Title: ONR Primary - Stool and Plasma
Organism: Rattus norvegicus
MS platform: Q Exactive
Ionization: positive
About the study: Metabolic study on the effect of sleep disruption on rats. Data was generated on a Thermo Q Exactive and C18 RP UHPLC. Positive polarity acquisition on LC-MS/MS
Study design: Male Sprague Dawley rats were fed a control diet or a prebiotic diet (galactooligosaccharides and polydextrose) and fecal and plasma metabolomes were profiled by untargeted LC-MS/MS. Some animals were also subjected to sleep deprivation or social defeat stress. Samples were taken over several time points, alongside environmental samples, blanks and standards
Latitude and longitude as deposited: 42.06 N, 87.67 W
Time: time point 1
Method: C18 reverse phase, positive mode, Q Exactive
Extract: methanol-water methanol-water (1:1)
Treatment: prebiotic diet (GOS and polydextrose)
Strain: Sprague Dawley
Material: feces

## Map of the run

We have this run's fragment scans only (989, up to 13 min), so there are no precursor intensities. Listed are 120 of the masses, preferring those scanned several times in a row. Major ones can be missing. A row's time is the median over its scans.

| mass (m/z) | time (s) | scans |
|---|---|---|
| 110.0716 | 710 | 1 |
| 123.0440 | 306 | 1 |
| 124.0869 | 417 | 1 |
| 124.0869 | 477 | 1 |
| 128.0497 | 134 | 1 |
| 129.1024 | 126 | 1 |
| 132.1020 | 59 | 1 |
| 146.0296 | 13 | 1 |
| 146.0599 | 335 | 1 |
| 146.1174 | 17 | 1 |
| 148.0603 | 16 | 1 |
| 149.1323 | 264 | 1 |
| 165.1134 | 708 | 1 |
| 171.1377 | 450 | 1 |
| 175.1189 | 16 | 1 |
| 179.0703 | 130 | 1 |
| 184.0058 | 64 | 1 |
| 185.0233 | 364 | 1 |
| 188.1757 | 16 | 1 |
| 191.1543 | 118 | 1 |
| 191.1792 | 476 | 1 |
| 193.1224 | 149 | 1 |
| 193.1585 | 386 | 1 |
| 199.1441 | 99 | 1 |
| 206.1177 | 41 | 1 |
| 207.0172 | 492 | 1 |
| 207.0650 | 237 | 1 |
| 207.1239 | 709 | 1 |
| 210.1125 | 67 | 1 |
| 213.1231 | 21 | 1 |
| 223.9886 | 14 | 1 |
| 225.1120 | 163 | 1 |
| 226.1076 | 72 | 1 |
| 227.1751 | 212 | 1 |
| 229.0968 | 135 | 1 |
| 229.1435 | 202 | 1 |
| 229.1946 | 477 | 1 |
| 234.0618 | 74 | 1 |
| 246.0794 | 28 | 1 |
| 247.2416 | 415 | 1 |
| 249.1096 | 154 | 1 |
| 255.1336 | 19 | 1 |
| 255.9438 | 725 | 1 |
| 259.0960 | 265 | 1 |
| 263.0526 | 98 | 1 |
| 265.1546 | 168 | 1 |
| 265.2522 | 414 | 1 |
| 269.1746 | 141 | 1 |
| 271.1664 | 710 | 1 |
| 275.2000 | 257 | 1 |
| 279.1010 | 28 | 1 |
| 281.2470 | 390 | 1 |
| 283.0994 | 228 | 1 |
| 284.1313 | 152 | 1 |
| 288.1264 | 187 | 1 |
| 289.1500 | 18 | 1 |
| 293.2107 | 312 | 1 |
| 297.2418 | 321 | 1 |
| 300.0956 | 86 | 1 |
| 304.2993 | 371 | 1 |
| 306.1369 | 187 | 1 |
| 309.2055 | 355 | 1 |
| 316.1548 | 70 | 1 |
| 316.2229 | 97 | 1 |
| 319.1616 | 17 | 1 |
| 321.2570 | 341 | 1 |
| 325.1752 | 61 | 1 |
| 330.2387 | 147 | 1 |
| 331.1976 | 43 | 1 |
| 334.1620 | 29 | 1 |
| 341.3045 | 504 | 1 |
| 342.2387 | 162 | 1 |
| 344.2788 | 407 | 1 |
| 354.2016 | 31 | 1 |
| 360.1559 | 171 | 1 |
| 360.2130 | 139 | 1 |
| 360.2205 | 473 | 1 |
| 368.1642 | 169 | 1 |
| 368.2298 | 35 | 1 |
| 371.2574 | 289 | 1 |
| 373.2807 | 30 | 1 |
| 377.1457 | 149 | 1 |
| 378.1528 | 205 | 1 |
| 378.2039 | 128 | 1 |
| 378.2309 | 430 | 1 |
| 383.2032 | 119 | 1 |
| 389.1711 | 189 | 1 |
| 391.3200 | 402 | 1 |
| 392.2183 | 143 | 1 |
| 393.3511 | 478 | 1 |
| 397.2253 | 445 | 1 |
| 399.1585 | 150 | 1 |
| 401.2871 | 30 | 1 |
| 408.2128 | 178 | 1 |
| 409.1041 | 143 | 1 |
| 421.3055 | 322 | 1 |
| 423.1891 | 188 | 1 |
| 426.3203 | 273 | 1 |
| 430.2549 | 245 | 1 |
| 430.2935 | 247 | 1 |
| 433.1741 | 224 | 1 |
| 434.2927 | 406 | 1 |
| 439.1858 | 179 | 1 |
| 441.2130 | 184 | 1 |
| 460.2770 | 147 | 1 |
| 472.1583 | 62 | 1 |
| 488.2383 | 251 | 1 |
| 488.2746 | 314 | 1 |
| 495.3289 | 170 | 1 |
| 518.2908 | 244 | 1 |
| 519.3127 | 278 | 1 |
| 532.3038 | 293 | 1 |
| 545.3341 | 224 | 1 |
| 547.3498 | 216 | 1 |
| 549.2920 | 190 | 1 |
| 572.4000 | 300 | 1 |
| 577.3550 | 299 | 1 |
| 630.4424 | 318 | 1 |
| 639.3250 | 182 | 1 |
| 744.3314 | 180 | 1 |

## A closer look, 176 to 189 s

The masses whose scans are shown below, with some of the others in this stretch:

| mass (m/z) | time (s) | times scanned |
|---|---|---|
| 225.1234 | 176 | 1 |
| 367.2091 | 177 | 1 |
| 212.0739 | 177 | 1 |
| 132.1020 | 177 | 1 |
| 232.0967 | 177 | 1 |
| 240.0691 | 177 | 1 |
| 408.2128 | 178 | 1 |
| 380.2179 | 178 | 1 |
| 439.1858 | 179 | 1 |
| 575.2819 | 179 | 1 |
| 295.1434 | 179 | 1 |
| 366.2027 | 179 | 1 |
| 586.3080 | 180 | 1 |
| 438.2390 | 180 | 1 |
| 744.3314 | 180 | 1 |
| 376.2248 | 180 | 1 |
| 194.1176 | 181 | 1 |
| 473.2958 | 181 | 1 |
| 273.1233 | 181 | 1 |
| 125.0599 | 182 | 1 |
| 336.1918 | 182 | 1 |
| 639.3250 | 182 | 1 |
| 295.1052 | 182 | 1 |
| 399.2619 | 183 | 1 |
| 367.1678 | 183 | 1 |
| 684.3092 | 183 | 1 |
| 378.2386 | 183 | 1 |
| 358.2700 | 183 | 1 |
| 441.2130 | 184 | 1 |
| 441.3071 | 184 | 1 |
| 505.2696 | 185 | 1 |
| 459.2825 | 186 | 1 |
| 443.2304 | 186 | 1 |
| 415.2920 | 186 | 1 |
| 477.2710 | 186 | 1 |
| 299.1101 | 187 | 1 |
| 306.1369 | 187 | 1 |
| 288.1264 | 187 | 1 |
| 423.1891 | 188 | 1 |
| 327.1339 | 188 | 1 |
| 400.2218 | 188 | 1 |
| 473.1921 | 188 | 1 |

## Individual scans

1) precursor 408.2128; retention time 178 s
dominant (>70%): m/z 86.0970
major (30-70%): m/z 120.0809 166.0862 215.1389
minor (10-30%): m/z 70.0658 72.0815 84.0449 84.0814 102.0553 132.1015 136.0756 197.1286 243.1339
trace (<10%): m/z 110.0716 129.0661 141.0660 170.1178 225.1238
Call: [M+H]+ of C20H29N3O6; a weak lead is Glu-Ile-Phe, CCC(C)C(NC(=O)C(N)CCC(=O)O)C(=O)NC(Cc1ccccc1)C(=O)O or something close to it.
Assigned peaks: 243.1339 C11H19N2O4+; 225.1238 C11H17N2O3+; 215.1389 C10H19N2O3+; 197.1286 C10H17N2O2+; 170.1178 C9H16NO2+; 166.0862 C9H12NO2+; 141.0660 C6H9N2O2+; 136.0756 C8H10NO+; 132.1015 C6H14NO2+; 129.0661 C5H9N2O2+; 120.0809 C8H10N+; 110.0716 C5H8N3+; 102.0553 C4H8NO2+; 86.0970 C5H12N+; 84.0814 C5H10N+; 84.0449 C4H6NO+; 72.0815 C4H10N+; 70.0658 C4H8N+

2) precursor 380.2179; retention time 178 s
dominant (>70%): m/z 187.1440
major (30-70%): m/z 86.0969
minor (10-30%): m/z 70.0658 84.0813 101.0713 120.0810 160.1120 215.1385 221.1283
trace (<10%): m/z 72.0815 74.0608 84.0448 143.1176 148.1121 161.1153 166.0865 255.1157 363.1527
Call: [M+H]+ of C19H29N3O5; a weak lead is Thr-Ile-Phe, CCC(C)C(NC(=O)C(N)C(C)O)C(=O)NC(Cc1ccccc1)C(=O)O or something close to it.
Assigned peaks: 221.1283 C12H17N2O2+; 215.1385 C10H19N2O3+; 187.1440 C9H19N2O2+; 166.0865 C9H12NO2+; 160.1120 C11H14N+; 148.1121 C10H14N+; 143.1176 C7H15N2O+; 120.0810 C8H10N+; 101.0713 C4H9N2O+; 86.0969 C5H12N+; 84.0813 C5H10N+; 84.0448 C4H6NO+; 74.0608 C3H8NO+; 72.0815 C4H10N+; 70.0658 C4H8N+
Structure candidates for C19H29N3O5 [M+H]+, most likely first: 44% Thr-Ile-Phe, CCC(C)C(NC(=O)C(N)C(C)O)C(=O)NC(Cc1ccccc1)C(=O)O; 7% Thr-Leu-Phe, CC(C)CC(NC(=O)C(N)C(C)O)C(=O)NC(Cc1ccccc1)C(=O)O; 49% something else

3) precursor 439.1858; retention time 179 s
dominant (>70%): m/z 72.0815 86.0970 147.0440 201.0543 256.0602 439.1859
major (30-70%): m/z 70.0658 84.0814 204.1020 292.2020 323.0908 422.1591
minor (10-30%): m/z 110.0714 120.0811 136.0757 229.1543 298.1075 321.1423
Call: Likely formula C24H26N2O6 ([M+H]+, ion C24H27N2O6+). A better scan would help confirm this.
Assigned peaks: 439.1859 C24H27N2O6+ (precursor); 422.1591 C24H24NO6+ (loss of NH3); 323.0908 C19H15O5+; 298.1075 C17H16NO4+; 256.0602 C14H10NO4+; 204.1020 C12H14NO2+; 201.0543 C12H9O3+; 147.0440 C9H7O2+; 136.0757 C8H10NO+; 120.0811 C8H10N+; 86.0970 C5H12N+; 84.0814 C5H10N+; 72.0815 C4H10N+; 70.0658 C4H8N+

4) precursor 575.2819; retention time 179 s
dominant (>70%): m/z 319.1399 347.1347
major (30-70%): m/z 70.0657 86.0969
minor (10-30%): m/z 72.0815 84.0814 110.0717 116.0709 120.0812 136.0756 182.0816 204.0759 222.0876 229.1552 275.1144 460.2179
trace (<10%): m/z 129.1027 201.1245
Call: Fragments with one fitting formula: 129.1027 C6H13N2O+, 120.0812 C8H10N+, 116.0709 C5H10NO2+, 86.0969 C5H12N+, 84.0814 C5H10N+, 72.0815 C4H10N+, 70.0657 C4H8N+.

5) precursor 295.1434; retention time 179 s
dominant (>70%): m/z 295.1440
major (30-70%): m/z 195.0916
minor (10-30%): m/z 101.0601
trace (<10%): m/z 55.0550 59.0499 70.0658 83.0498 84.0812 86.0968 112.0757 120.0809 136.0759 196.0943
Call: Tentatively 5-(2-phenylbenzimidazol-1-yl)pentanoic acid, O=C(O)CCCCn1c(-c2ccccc2)nc2ccccc21 (C18H18N2O2, [M+H]+).
Assigned peaks: 295.1440 C18H19N2O2+ (precursor); 195.0916 C13H11N2+; 136.0759 C8H10NO+; 101.0601 C5H9O2+; 86.0968 C5H12N+; 84.0812 C5H10N+; 83.0498 C5H7O+; 55.0550 C4H7+
Structure candidates for C18H18N2O2 [M+H]+, most likely first: 61% 5-(2-phenylbenzimidazol-1-yl)pentanoic acid, O=C(O)CCCCn1c(-c2ccccc2)nc2ccccc21; 3% 5-(acridin-9-ylamino)pentanoic acid, O=C(O)CCCCNc1c2ccccc2nc2ccccc12; 36% something else

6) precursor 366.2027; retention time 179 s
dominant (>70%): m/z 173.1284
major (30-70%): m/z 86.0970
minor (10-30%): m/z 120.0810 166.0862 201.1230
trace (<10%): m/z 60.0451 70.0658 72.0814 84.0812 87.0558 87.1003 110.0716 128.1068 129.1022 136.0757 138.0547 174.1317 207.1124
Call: [M+H]+ of C18H27N3O5; a weak lead is Ser-Leu-Phe, CC(C)CC(NC(=O)C(N)CO)C(=O)NC(Cc1ccccc1)C(=O)O or something close to it.
Assigned peaks: 201.1230 C9H17N2O3+; 173.1284 C8H17N2O2+; 166.0862 C9H12NO2+; 128.1068 C7H14NO+; 120.0810 C8H10N+; 87.0558 C3H7N2O+; 86.0970 C5H12N+; 84.0812 C5H10N+; 70.0658 C4H8N+; 60.0451 C2H6NO+
Structure candidates for C18H27N3O5 [M+H]+, most likely first: 26% Ser-Leu-Phe, CC(C)CC(NC(=O)C(N)CO)C(=O)NC(Cc1ccccc1)C(=O)O; 7% Ser-Ile-Phe, CCC(C)C(NC(=O)C(N)CO)C(=O)NC(Cc1ccccc1)C(=O)O; 67% something else

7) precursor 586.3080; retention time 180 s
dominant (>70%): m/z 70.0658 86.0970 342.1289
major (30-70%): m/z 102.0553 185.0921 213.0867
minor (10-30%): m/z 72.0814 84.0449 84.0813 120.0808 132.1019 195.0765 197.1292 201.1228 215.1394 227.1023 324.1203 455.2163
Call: [M+H]+ of C26H43N5O10; a weak lead is CCC(C)C(NC(=O)C(CC(=O)O)NC(=O)C(NC(=O)C1CCCN1C(=O)C(N)CCC(=O)O)C(C)CC)C(=O)O or something close to it.
Assigned peaks: 342.1289 C14H20N3O7+; 324.1203 C14H18N3O6+; 227.1023 C10H15N2O4+; 215.1394 C10H19N2O3+; 213.0867 C9H13N2O4+; 201.1228 C9H17N2O3+; 197.1292 C10H17N2O2+; 195.0765 C9H11N2O3+; 185.0921 C8H13N2O3+; 132.1019 C6H14NO2+; 120.0808 C8H10N+; 102.0553 C4H8NO2+; 86.0970 C5H12N+; 84.0813 C5H10N+; 84.0449 C4H6NO+; 72.0814 C4H10N+; 70.0658 C4H8N+

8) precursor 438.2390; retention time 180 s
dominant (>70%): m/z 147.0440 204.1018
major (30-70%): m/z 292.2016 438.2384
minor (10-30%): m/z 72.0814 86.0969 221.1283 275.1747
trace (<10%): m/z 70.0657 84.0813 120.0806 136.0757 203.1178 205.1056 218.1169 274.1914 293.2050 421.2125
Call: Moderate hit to Dicoumaroyl Spermidine, O=C(C=Cc1ccc(O)cc1)NCCCCNCCCNC(=O)C=Cc1ccc(O)cc1; C25H31N3O4 as [M+H]+. The formula is firmer than the structure.
Assigned peaks: 438.2384 C25H32N3O4+ (precursor); 421.2125 C25H29N2O4+ (loss of NH3); 292.2016 C16H26N3O2+; 275.1747 C16H23N2O2+; 274.1914 C16H24N3O+; 221.1283 C12H17N2O2+; 204.1018 C12H14NO2+; 203.1178 C12H15N2O+; 147.0440 C9H7O2+; 72.0814 C4H10N+

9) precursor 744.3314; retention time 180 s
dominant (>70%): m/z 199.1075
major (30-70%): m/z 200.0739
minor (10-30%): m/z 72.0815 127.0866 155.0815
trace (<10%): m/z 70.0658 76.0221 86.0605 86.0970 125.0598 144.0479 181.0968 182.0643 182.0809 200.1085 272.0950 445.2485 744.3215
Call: Fragments with one fitting formula: 86.0970 C5H12N+, 72.0815 C4H10N+, 70.0658 C4H8N+.

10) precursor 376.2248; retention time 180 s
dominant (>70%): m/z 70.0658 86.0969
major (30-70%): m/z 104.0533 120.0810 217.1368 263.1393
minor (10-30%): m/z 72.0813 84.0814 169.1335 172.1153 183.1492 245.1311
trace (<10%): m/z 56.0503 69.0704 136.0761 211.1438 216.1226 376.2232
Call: Likely formula C20H29N3O4 ([M+H]+, ion C20H30N3O4+).
Assigned peaks: 376.2232 C20H30N3O4+ (precursor); 263.1393 C14H19N2O3+; 216.1226 C10H18NO4+; 211.1438 C11H19N2O2+; 183.1492 C10H19N2O+; 169.1335 C9H17N2O+; 136.0761 C8H10NO+; 120.0810 C8H10N+; 86.0969 C5H12N+; 84.0814 C5H10N+; 72.0813 C4H10N+; 70.0658 C4H8N+; 69.0704 C5H9+; 56.0503 C3H6N+

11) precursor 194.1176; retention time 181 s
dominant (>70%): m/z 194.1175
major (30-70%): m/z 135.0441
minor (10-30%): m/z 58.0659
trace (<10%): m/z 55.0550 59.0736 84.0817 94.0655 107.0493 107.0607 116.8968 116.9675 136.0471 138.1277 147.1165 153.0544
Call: Tentatively (4-carboxyphenyl)methyl-trimethylazanium, C[N+](C)(C)Cc1ccc(C(=O)O)cc1 (C11H16NO2, [M]+).
Assigned peaks: 194.1175 C11H16NO2+ (precursor); 135.0441 C8H7O2+ (loss of C3H9N); 107.0493 C7H7O+ (loss of C4H9NO); 58.0659 C3H8N+
Structure candidates for C11H16NO2 [M]+, most likely first: 56% (4-carboxyphenyl)methyl-trimethylazanium, C[N+](C)(C)Cc1ccc(C(=O)O)cc1; 6% (3-carboxyphenyl)methyl-trimethylazanium, C[N+](C)(C)Cc1cccc(C(=O)O)c1; 38% something else

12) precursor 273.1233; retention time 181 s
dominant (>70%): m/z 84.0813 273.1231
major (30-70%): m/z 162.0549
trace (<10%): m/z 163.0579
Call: Likely formula C15H16N2O3 ([M+H]+, ion C15H17N2O3+).
Assigned peaks: 273.1231 C15H17N2O3+ (precursor); 162.0549 C9H8NO2+; 84.0813 C5H10N+
Structure candidates for C15H16N2O3 [M+H]+, most likely first: 26% N-(2-oxochromen-6-yl)piperidine-2-carboxamide, O=C(Nc1ccc2oc(=O)ccc2c1)C1CCCCN1; 74% something else

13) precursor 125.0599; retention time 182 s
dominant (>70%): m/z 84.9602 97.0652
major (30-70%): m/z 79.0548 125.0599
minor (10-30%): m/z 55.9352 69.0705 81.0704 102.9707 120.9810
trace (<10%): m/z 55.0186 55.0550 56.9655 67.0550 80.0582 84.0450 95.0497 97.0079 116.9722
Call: Composition C7H9O2+; not identified further.
Assigned peaks: 125.0599 C7H9O2+ (precursor); 97.0652 C6H9O+ (loss of CO); 95.0497 C6H7O+ (loss of CH2O); 81.0704 C6H9+ (loss of CO2); 79.0548 C6H7+ (loss of CH2O2); 69.0705 C5H9+ (loss of C2O2); 55.0550 C4H7+ (loss of C3H2O2)

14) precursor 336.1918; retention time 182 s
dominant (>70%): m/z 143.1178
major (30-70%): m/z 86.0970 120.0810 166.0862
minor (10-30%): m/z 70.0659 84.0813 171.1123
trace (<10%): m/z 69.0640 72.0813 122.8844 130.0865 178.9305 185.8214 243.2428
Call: Likely formula C17H25N3O4 ([M+H]+, ion C17H26N3O4+).
Assigned peaks: 171.1123 C8H15N2O2+; 166.0862 C9H12NO2+; 143.1178 C7H15N2O+; 130.0865 C6H12NO2+; 120.0810 C8H10N+; 86.0970 C5H12N+; 84.0813 C5H10N+; 72.0813 C4H10N+; 70.0659 C4H8N+
Structure candidates for C17H25N3O4 [M+H]+, most likely first: 22% Gly-Ile-Phe, CCC(C)C(NC(=O)CN)C(=O)NC(Cc1ccccc1)C(=O)O; 19% Gly-Leu-Phe, CC(C)CC(NC(=O)CN)C(=O)NC(Cc1ccccc1)C(=O)O; 59% something else

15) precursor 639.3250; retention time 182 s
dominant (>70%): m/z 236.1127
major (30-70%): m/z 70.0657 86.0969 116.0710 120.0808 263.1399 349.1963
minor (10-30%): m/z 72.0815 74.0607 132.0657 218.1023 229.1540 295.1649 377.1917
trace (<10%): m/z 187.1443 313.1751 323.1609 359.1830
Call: Likely formula C30H46N4O11 ([M+H]+, ion C30H47N4O11+). Class: Carboxylic acids and derivatives.
Assigned peaks: 377.1917 C16H29N2O8+; 359.1830 C16H27N2O7+; 323.1609 C16H23N2O5+; 313.1751 C15H25N2O5+; 295.1649 C15H23N2O4+; 263.1399 C14H19N2O3+; 236.1127 C9H18NO6+; 229.1540 C11H21N2O3+; 218.1023 C9H16NO5+; 187.1443 C9H19N2O2+; 132.0657 C5H10NO3+; 120.0808 C8H10N+; 116.0710 C5H10NO2+; 86.0969 C5H12N+; 74.0607 C3H8NO+; 72.0815 C4H10N+; 70.0657 C4H8N+
Structure candidates for C30H46N4O11 [M+H]+, most likely first: 12% CCC(C)C(NC(=O)C(NCC(=O)C(O)C(O)C(O)CO)C(C)O)C(=O)NC(Cc1ccccc1)C(=O)N1CCCC1C(=O)O (in silico); 8% CC(C)CC(NC(=O)C(NCC(=O)C(O)C(O)C(O)CO)C(C)O)C(=O)NC(Cc1ccccc1)C(=O)N1CCCC1C(=O)O (in silico); 80% something else

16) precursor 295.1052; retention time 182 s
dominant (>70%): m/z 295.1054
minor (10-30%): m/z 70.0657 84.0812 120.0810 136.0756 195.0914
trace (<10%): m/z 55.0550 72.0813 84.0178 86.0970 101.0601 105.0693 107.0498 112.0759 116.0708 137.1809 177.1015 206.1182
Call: Elutes with scan 12, and together they fit one molecule, C15H16N2O3, as [M+H]+ there and [M+Na]+ here. The ion is then C15H16N2NaO3+.
Assigned peaks: 295.1054 C15H16N2NaO3+ (precursor); 195.0914 C13H11N2+; 177.1015 C10H13N2O+; 136.0756 C8H10NO+; 120.0810 C8H10N+; 116.0708 C5H10NO2+; 112.0759 C6H10NO+; 107.0498 C7H7O+; 105.0693 C8H9+; 101.0601 C5H9O2+; 86.0970 C5H12N+; 84.0812 C5H10N+; 72.0813 C4H10N+; 70.0657 C4H8N+; 55.0550 C4H7+

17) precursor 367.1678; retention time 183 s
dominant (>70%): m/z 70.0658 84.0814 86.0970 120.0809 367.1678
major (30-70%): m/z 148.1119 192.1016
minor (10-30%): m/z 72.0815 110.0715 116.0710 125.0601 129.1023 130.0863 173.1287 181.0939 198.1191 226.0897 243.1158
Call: Formula candidates: C18H27N2O4S+ 0.36. Fragments with one fitting formula: 173.1287 C8H17N2O2+, 148.1119 C10H14N+, 130.0863 C6H12NO2+, 125.0601 C7H9O2+, 120.0809 C8H10N+, 116.0710 C5H10NO2+, 110.0715 C5H8N3+, 86.0970 C5H12N+, 84.0814 C5H10N+, 72.0815 C4H10N+, 70.0658 C4H8N+.

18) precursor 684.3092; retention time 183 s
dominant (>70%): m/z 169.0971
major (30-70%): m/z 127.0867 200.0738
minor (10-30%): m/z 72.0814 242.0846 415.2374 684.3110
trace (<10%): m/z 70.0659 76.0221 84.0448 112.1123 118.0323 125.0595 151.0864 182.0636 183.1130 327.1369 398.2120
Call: Fragments with one fitting formula: 127.0867 C6H11N2O+, 112.1123 C7H14N+, 72.0814 C4H10N+, 70.0659 C4H8N+.

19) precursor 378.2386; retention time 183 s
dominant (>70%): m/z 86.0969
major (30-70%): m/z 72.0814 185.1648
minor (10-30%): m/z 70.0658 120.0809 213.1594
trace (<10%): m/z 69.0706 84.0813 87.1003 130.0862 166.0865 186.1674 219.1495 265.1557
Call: Likely formula C20H31N3O4 ([M+H]+, ion C20H32N3O4+).
Assigned peaks: 265.1557 C14H21N2O3+; 219.1495 C13H19N2O+; 213.1594 C11H21N2O2+; 185.1648 C10H21N2O+; 166.0865 C9H12NO2+; 120.0809 C8H10N+; 86.0969 C5H12N+; 84.0813 C5H10N+; 72.0814 C4H10N+; 70.0658 C4H8N+
Structure candidates for C20H31N3O4 [M+H]+, most likely first: 44% Ile-Val-Phe, CCC(C)C(N)C(=O)NC(C(=O)NC(Cc1ccccc1)C(=O)O)C(C)C; 4% Leu-Val-Phe, CC(C)CC(N)C(=O)NC(C(=O)NC(Cc1ccccc1)C(=O)O)C(C)C; 3% Val-Ile-Phe, CCC(C)C(NC(=O)C(N)C(C)C)C(=O)NC(Cc1ccccc1)C(=O)O; 49% something else

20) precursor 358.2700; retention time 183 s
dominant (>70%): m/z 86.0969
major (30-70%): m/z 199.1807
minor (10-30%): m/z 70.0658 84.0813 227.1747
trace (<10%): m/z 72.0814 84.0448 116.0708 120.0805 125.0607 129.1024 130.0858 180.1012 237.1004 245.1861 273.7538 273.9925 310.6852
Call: Likely formula C18H35N3O4 ([M+H]+, ion C18H36N3O4+).
Assigned peaks: 245.1861 C12H25N2O3+; 227.1747 C12H23N2O2+; 199.1807 C11H23N2O+; 180.1012 C10H14NO2+; 129.1024 C6H13N2O+; 120.0805 C8H10N+; 116.0708 C5H10NO2+; 86.0969 C5H12N+; 84.0813 C5H10N+; 72.0814 C4H10N+; 70.0658 C4H8N+
Structure candidates for C18H35N3O4 [M+H]+, most likely first: 15% Leu-leu-leu, CC(C)CC(N)C(=O)NC(CC(C)C)C(=O)NC(CC(C)C)C(=O)O; 4% Ile-Ile-Ile, CCC(C)C(N)C(=O)NC(C(=O)NC(C(=O)O)C(C)CC)C(C)CC; 81% something else

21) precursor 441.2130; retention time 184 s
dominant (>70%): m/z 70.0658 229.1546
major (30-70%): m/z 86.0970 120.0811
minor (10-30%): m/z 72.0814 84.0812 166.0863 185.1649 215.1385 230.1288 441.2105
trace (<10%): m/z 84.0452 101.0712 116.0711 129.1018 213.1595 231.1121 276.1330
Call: Likely formula C23H28N4O5 ([M+H]+, ion C23H29N4O5+). A better scan would help confirm this.
Assigned peaks: 441.2105 C23H29N4O5+ (precursor); 231.1121 C13H15N2O2+; 230.1288 C13H16N3O+; 229.1546 C11H21N2O3+; 215.1385 C10H19N2O3+; 213.1595 C11H21N2O2+; 185.1649 C10H21N2O+; 166.0863 C9H12NO2+; 129.1018 C6H13N2O+; 120.0811 C8H10N+; 116.0711 C5H10NO2+; 101.0712 C4H9N2O+; 86.0970 C5H12N+; 84.0812 C5H10N+; 84.0452 C4H6NO+; 72.0814 C4H10N+; 70.0658 C4H8N+

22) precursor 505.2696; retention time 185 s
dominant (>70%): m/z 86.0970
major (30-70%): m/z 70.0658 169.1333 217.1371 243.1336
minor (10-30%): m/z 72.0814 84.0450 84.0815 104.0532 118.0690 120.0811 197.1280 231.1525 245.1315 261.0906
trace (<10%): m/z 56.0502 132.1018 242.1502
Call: Ion formula probably C22H41N4O7S+.
Assigned peaks: 245.1315 C11H21N2O2S+; 243.1336 C11H19N2O4+; 242.1502 C11H20N3O3+; 231.1525 C11H23N2OS+; 217.1371 C10H21N2OS+; 197.1280 C10H17N2O2+; 169.1333 C9H17N2O+; 132.1018 C6H14NO2+; 120.0811 C8H10N+; 118.0690 C5H12NS+; 104.0532 C4H10NS+; 86.0970 C5H12N+; 84.0815 C5H10N+; 84.0450 C4H6NO+; 72.0814 C4H10N+; 70.0658 C4H8N+; 56.0502 C3H6N+

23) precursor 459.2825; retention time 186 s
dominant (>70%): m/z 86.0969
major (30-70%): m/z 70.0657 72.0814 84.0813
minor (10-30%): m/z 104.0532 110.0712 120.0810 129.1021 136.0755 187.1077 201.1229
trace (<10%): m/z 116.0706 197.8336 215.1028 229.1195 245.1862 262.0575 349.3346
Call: Ion formula probably C21H39N4O7+.
Assigned peaks: 245.1862 C12H25N2O3+; 229.1195 C10H17N2O4+; 215.1028 C9H15N2O4+; 201.1229 C9H17N2O3+; 187.1077 C8H15N2O3+; 136.0755 C8H10NO+; 129.1021 C6H13N2O+; 120.0810 C8H10N+; 116.0706 C5H10NO2+; 110.0712 C5H8N3+; 86.0969 C5H12N+; 84.0813 C5H10N+; 72.0814 C4H10N+; 70.0657 C4H8N+

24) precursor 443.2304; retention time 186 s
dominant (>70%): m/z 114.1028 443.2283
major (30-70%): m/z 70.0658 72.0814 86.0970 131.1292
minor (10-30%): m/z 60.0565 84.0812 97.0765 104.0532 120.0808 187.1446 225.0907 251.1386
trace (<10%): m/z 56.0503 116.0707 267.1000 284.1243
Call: Likely formula C23H30N4O5 ([M+H]+, ion C23H31N4O5+). A better scan would help confirm this.
Assigned peaks: 443.2283 C23H31N4O5+ (precursor); 284.1243 C12H18N3O5+; 267.1000 C15H13N3O2+•; 251.1386 C13H19N2O3+; 225.0907 C15H13O2+; 187.1446 C9H19N2O2+; 131.1292 C5H15N4+; 120.0808 C8H10N+; 116.0707 C5H10NO2+; 114.1028 C5H12N3+; 97.0765 C5H9N2+; 86.0970 C5H12N+; 84.0812 C5H10N+; 72.0814 C4H10N+; 70.0658 C4H8N+; 56.0503 C3H6N+

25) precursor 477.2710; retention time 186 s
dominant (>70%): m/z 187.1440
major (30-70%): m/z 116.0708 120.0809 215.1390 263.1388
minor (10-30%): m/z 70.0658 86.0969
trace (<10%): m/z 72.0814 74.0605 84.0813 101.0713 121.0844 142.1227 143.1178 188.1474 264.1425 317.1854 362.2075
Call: Likely formula C24H36N4O6 ([M+H]+, ion C24H37N4O6+). Class: Polypeptides.
Assigned peaks: 362.2075 C19H28N3O4+; 263.1388 C14H19N2O3+; 215.1390 C10H19N2O3+; 187.1440 C9H19N2O2+; 120.0809 C8H10N+; 116.0708 C5H10NO2+; 101.0713 C4H9N2O+; 86.0969 C5H12N+; 84.0813 C5H10N+; 74.0605 C3H8NO+; 72.0814 C4H10N+; 70.0658 C4H8N+
Structure candidates for C24H36N4O6 [M+H]+, most likely first: 19% CCC(C)C(NC(=O)C(N)C(C)O)C(=O)NC(Cc1ccccc1)C(=O)N1CCCC1C(=O)O (in silico); 3% CC(C)CC(NC(=O)C(N)C(C)O)C(=O)NC(Cc1ccccc1)C(=O)N1CCCC1C(=O)O (in silico); 78% something else

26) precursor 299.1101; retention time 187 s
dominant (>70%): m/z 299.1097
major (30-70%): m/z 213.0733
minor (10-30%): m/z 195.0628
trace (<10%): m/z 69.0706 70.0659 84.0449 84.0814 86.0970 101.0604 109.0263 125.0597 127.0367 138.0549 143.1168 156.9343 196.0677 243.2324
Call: Fragments with one fitting formula: 86.0970 C5H12N+, 84.0814 C5H10N+, 70.0659 C4H8N+, 69.0706 C5H9+.

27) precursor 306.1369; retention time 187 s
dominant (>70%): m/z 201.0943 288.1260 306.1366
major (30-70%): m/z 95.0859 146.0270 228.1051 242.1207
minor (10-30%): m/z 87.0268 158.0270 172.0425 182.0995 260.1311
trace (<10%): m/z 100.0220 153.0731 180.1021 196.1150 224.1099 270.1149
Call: Likely formula C13H23NO5S ([M+H]+, ion C13H24NO5S+).
Assigned peaks: 306.1366 C13H24NO5S+ (precursor); 288.1260 C13H22NO4S+ (loss of H2O); 270.1149 C13H20NO3S+ (loss of 2 H2O); 260.1311 C12H22NO3S+ (loss of CH2O2); 242.1207 C12H20NO2S+ (loss of CH2O2 + H2O); 228.1051 C11H18NO2S+ (loss of C2H6O3); 224.1099 C12H18NOS+; 201.0943 C10H17O2S+; 196.1150 C11H18NS+; 182.0995 C10H16NS+; 180.1021 C10H14NO2+; 172.0425 C7H10NO2S+; 158.0270 C6H8NO2S+; 153.0731 C9H13S+; 146.0270 C5H8NO2S+; 100.0220 C4H6NS+; 95.0859 C7H11+; 87.0268 C4H7S+

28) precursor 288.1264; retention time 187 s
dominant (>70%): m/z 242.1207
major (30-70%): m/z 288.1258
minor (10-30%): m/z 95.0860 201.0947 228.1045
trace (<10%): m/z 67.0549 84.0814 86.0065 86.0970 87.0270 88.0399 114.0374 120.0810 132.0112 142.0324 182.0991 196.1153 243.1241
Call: Appears at about the same time as scan 27, and together they fit one molecule, C13H23NO5S, as [M+H]+ there and [M+H-H2O]+ here. The ion is then C13H22NO4S+.
Assigned peaks: 288.1258 C13H22NO4S+ (precursor); 242.1207 C12H20NO2S+ (loss of CH2O2); 228.1045 C11H18NO2S+ (loss of C2H4O2); 201.0947 C10H17O2S+ (loss of C3H5NO2); 182.0991 C10H16NS+; 142.0324 C6H8NOS+; 132.0112 C4H6NO2S+; 120.0810 C8H10N+; 114.0374 C5H8NS+; 95.0860 C7H11+; 87.0270 C4H7S+; 86.0970 C5H12N+; 86.0065 C3H4NS+; 84.0814 C5H10N+

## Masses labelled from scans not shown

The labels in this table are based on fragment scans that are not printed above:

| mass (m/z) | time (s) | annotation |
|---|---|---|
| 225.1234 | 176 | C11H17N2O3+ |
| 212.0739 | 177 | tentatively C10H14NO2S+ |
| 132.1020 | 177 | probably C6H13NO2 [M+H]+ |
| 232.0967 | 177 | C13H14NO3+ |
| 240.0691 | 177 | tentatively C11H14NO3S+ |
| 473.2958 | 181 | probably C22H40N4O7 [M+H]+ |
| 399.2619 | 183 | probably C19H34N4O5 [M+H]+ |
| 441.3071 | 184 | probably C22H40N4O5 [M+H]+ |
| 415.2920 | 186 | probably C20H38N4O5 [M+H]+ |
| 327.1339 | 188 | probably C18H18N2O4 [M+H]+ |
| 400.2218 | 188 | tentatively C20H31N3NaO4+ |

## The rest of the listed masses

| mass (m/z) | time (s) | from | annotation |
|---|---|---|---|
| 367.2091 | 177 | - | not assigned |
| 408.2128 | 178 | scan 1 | tentatively Glu-Ile-Phe or an isomer, C20H29N3O6 [M+H]+ |
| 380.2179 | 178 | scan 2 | tentatively Thr-Ile-Phe or an isomer, C19H29N3O5 [M+H]+ |
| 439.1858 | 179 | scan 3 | probably C24H26N2O6 [M+H]+ |
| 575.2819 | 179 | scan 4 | not assigned |
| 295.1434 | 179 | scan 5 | tentatively 5-(2-phenylbenzimidazol-1-yl)pentanoic acid, C18H18N2O2 [M+H]+ |
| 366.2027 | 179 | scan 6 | tentatively Ser-Leu-Phe or an isomer, C18H27N3O5 [M+H]+ |
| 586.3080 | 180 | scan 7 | tentatively CCC(C)C(NC(=O)C(CC(=O)O)NC(=O)C(NC(=O)C1CCCN1C(=O)C(N)CCC(=O)O)C(C)CC)C(=O)O or an isomer, C26H43N5O10 [M+H]+ |
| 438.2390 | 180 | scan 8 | tentatively Dicoumaroyl Spermidine or an isomer, C25H31N3O4 [M+H]+ |
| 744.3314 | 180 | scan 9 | not assigned |
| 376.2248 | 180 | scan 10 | probably C20H29N3O4 [M+H]+ |
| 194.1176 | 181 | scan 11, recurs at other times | tentatively (4-carboxyphenyl)methyl-trimethylazanium, C11H16NO2 [M]+, usually a lab contaminant (perhaps background, or a peak's tail) |
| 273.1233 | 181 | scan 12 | probably C15H16N2O3 [M+H]+ |
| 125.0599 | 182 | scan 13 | C7H9O2+ |
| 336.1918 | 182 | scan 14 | probably C17H25N3O4 [M+H]+ |
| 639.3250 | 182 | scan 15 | probably C30H46N4O11 [M+H]+ |
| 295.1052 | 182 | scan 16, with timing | probably [M+Na]+ of the molecule that gives 273.1233 (C15H16N2O3) |
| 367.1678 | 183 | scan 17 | not assigned |
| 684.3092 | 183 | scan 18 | not assigned |
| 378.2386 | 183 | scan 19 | probably C20H31N3O4 [M+H]+ |
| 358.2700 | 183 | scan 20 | probably C18H35N3O4 [M+H]+ |
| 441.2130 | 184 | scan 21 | probably C23H28N4O5 [M+H]+ |
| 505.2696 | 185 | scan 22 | tentatively C22H41N4O7S+ |
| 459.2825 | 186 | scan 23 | tentatively C21H39N4O7+ |
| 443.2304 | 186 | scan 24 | probably C23H30N4O5 [M+H]+ |
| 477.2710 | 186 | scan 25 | probably C24H36N4O6 [M+H]+ |
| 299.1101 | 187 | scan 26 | not assigned |
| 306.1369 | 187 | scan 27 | probably C13H23NO5S [M+H]+ |
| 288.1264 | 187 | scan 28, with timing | probably [M+H-H2O]+ of the molecule that gives 306.1369 (C13H23NO5S) |
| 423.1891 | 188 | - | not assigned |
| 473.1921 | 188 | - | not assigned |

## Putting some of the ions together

- At 181 s, 2 masses probably come from one molecule, C15H16N2O3: 273.1233 [M+H]+ and 295.1052 [M+Na]+.
- At 187 s, 2 masses probably come from one molecule, C13H23NO5S: 306.1369 [M+H]+ and 288.1264 [M+H-H2O]+.